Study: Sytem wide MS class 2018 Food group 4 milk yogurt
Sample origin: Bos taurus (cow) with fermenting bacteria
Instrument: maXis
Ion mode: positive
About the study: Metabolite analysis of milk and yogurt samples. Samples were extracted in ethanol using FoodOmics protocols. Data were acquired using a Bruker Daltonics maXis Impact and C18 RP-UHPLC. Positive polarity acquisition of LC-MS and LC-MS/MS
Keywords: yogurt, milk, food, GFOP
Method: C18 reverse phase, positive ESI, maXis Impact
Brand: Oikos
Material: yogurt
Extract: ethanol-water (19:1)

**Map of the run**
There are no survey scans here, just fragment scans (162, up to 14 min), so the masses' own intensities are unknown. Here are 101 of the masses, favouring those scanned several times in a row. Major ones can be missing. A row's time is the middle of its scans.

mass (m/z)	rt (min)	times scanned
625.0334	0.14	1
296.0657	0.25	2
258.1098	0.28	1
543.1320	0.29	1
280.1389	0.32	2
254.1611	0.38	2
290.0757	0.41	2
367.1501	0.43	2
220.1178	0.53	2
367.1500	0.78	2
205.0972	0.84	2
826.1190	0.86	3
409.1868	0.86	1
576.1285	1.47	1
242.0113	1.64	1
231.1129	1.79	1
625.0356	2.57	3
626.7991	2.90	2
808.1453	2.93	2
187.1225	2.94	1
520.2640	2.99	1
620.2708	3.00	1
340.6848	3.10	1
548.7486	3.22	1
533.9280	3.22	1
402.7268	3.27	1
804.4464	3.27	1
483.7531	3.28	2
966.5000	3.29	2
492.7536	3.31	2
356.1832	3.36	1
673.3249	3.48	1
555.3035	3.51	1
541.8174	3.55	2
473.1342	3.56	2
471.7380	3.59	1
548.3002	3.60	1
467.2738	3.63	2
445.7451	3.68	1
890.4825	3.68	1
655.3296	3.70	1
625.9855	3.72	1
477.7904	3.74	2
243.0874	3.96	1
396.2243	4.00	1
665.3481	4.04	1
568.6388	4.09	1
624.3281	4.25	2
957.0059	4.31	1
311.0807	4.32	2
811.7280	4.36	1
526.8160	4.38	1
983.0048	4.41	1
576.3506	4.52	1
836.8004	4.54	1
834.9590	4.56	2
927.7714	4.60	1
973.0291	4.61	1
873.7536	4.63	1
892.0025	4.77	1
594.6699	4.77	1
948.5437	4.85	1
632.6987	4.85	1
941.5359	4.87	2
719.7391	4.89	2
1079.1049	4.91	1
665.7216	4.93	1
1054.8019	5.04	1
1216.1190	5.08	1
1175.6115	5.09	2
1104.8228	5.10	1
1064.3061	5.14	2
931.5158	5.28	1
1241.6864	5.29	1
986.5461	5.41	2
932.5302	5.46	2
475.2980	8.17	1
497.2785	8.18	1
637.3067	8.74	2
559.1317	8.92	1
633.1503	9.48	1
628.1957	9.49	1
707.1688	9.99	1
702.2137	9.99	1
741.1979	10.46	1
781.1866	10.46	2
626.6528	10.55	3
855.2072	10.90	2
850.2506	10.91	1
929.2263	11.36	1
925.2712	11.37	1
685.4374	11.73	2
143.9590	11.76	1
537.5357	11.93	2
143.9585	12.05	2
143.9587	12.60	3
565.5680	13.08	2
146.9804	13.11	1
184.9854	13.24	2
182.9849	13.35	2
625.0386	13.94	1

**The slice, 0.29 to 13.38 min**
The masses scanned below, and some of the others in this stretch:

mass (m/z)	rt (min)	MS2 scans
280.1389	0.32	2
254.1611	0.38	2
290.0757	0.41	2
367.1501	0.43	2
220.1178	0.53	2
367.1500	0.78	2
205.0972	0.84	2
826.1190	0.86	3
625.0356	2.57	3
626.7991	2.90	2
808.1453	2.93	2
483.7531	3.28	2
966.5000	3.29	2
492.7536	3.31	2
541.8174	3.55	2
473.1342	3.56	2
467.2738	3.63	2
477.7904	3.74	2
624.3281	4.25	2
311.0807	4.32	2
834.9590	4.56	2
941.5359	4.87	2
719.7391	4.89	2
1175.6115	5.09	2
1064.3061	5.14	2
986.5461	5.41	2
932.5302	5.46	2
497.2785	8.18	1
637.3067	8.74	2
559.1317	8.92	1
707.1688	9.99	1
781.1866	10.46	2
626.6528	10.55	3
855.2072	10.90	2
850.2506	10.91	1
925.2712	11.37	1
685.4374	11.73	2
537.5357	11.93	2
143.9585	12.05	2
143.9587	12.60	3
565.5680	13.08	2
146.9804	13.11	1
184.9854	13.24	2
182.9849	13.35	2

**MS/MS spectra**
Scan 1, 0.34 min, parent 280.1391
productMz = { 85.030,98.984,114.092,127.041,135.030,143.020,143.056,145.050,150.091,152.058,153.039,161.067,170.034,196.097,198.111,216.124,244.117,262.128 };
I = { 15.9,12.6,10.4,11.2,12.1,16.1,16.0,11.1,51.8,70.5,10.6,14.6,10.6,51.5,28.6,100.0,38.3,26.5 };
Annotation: C11H22NO7+; most likely C11H21NO7 as [M+H]+. No structure assigned.

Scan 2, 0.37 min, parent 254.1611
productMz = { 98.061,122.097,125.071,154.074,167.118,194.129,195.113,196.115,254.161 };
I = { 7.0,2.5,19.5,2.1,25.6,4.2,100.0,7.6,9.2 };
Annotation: Tentatively Verpacamide A, NC(N)=NCCCC1NC(=O)C2CCCN2C1=O or a related isomer (C11H19N5O2, [M+H]+).
Peak formulas, by exact mass: 254.161 C11H20N5O2+ precursor | 195.113 C10H15N2O2+ | 194.129 C10H16N3O+ | 167.118 C9H15N2O+ | 125.071 C6H9N2O+ | 98.061 C5H8NO+

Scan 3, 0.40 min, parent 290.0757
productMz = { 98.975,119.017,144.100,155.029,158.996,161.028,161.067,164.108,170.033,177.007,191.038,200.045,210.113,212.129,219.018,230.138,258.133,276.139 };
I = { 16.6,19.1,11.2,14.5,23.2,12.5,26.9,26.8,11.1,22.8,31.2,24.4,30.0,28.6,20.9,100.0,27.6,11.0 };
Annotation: Unassigned.

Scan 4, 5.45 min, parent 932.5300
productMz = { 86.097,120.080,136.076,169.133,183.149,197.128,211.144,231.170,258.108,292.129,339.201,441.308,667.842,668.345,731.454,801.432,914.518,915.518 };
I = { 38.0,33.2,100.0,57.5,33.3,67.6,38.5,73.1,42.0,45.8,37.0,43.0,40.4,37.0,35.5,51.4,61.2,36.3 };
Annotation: Mass differences fit H2O to 914.518. Fragments with one fitting formula: 136.076 C8H10NO+, 86.097 C5H12N+. Possible markers: 136.076 (tyrosine immonium), 86.097 (leucine or isoleucine immonium).

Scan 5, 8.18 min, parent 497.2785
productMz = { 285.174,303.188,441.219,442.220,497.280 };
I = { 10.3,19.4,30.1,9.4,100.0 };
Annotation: C28H43NaO4P+; most likely C28H43O4P as [M+Na]+. No structure assigned. Class: Organic phosphoric acids and derivatives. This ion alone may not settle the call.
Peak formulas, by exact mass: 497.280 C28H43NaO4P+ precursor | 441.219 C24H35NaO4P+

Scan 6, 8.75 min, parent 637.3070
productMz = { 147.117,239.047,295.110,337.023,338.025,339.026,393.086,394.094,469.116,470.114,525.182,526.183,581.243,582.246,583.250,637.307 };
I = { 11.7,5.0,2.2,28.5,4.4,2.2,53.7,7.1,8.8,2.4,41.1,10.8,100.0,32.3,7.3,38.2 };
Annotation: Tentative composition C33H51O8P2+.
Ranked candidates for C33H50O8P2 [M+H]+: CC(C)(C)c1ccc(OP2(=O)OCC3(CO2)COP(=O)(Oc2ccc(C(C)(C)C)cc2C(C)(C)C)OC3)c(C(C)(C)C)c1: 0.47 | not listed: 0.53
Peak formulas, by exact mass: 637.307 C33H51O8P2+ precursor | 581.243 C29H43O8P2+ | 525.182 C25H35O8P2+ | 469.116 C21H27O8P2+ | 393.086 C15H23O8P2+ | 337.023 C11H15O8P2+ | 239.047 C11H12O4P+ | 147.117 C11H15+

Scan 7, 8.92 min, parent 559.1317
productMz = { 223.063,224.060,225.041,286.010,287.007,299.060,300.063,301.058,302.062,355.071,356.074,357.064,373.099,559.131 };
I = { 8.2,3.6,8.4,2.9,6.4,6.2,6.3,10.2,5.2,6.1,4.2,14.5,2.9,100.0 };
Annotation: Likely siloxane background ion. This scan alone may not settle the call.

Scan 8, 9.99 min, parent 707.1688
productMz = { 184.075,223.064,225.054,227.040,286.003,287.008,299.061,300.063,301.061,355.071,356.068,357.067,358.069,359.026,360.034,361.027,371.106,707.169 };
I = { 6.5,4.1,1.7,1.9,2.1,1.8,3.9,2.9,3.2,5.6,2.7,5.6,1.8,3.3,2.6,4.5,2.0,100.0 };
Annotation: Likely siloxane background ion. This scan alone may not settle the call.

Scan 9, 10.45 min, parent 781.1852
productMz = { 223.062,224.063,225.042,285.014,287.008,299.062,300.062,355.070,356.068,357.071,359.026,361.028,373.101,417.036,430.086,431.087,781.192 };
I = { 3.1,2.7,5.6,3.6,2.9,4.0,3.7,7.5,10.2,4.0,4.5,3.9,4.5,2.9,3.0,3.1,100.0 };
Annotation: Likely siloxane background ion.

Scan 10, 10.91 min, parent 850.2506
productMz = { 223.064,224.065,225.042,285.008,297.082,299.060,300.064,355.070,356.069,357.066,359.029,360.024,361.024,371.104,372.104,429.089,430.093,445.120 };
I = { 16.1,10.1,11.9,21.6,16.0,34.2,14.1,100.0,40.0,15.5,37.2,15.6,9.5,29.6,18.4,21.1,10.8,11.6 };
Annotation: Likely siloxane background ion.

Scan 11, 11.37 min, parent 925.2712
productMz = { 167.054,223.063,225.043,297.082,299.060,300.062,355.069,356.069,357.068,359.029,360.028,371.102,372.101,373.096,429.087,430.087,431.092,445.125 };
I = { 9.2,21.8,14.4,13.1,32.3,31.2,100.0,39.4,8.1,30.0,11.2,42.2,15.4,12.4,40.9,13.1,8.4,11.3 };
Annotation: Likely siloxane background ion.

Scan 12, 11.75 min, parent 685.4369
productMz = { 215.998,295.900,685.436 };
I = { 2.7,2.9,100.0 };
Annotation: The ion is C42H63NaO4P+. This ion alone may not settle the call.

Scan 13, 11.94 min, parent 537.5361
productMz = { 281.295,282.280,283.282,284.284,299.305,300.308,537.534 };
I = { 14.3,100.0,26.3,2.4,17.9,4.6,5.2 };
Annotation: Tentatively N-[2-(hexadecanoylamino)ethyl]hexadecanamide, CCCCCCCCCCCCCCCC(=O)NCCNC(=O)CCCCCCCCCCCCCCC or a related isomer (C34H68N2O2, [M+H]+). Class: Fatty Acyls.
Peak formulas, by exact mass: 537.534 C34H69N2O2+ precursor | 299.305 C18H39N2O+ | 282.280 C18H36NO+ | 281.295 C18H37N2+

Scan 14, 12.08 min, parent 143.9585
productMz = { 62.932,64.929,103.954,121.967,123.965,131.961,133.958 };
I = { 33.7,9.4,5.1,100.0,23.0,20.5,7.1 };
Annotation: Likely inorganic or metal-containing ion.

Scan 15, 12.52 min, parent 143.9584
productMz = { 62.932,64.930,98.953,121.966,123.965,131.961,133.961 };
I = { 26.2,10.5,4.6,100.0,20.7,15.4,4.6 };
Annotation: Likely inorganic or metal-containing ion.

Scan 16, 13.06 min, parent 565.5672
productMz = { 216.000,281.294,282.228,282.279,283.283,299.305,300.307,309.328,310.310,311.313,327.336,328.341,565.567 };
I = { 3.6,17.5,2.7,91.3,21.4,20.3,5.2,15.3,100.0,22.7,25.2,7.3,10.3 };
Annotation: Likely N-[2-(hexadecanoylamino)ethyl]octadecanamide, CCCCCCCCCCCCCCCCCC(=O)NCCNC(=O)CCCCCCCCCCCCCCC or a close isomer (C36H72N2O2, [M+H]+). Class: Fatty Acyls.
Peak formulas, by exact mass: 565.567 C36H73N2O2+ precursor | 327.336 C20H43N2O+ | 310.310 C20H40NO+ | 309.328 C20H41N2+ | 299.305 C18H39N2O+ | 282.279 C18H36NO+ | 281.294 C18H37N2+

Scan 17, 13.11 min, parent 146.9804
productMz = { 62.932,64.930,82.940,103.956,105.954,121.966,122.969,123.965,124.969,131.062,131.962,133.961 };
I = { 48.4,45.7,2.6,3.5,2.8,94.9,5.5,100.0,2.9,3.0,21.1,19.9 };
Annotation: Likely inorganic or metal-containing ion.

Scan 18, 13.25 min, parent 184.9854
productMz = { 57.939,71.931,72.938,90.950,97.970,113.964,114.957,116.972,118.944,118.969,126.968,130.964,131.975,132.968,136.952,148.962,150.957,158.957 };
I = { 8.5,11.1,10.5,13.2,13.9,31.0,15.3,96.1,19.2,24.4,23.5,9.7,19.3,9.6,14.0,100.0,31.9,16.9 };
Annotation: Likely inorganic or metal-containing ion.

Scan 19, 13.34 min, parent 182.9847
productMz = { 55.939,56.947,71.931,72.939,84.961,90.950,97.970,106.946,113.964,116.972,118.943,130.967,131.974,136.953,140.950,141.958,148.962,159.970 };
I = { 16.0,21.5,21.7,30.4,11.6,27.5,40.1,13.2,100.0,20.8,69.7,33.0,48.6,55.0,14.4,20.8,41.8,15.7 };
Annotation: Likely inorganic or metal-containing ion.

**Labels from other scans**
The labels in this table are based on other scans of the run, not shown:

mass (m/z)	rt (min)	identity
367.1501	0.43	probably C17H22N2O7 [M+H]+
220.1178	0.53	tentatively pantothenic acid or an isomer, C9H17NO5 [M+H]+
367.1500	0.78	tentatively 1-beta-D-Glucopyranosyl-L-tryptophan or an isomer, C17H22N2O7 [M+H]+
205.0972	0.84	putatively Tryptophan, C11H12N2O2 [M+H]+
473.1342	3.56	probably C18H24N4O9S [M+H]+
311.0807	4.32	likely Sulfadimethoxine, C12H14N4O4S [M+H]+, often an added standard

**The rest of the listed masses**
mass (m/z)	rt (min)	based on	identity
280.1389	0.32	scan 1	probably C11H21NO7 [M+H]+
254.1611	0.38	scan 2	tentatively Verpacamide A or an isomer, C11H19N5O2 [M+H]+
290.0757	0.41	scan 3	unknown
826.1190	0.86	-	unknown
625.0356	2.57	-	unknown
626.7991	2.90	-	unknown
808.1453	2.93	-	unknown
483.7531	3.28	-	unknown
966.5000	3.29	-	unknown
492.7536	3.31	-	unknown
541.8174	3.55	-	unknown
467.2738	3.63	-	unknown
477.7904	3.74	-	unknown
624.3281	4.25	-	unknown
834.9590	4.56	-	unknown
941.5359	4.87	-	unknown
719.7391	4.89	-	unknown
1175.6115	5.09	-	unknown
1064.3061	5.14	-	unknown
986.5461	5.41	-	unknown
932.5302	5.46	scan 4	unknown
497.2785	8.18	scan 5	probably C28H43O4P [M+Na]+
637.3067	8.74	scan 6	tentatively C33H51O8P2+
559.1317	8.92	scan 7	probably a siloxane background ion
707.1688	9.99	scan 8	probably a siloxane background ion
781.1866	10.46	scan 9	probably a siloxane background ion
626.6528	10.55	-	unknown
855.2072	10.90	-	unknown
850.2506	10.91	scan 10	probably a siloxane background ion
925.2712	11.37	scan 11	probably a siloxane background ion
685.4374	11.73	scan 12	probably C42H63NaO4P+
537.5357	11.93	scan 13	tentatively N-[2-(hexadecanoylamino)ethyl]hexadecanamide or an isomer, C34H68N2O2 [M+H]+, usually a lab contaminant
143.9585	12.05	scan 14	probably an inorganic or metal-containing ion
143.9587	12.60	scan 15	probably an inorganic or metal-containing ion
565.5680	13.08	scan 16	likely N-[2-(hexadecanoylamino)ethyl]octadecanamide or an isomer, C36H72N2O2 [M+H]+, usually a lab contaminant
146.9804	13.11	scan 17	probably an inorganic or metal-containing ion
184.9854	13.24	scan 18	probably an inorganic or metal-containing ion
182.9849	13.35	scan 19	probably an inorganic or metal-containing ion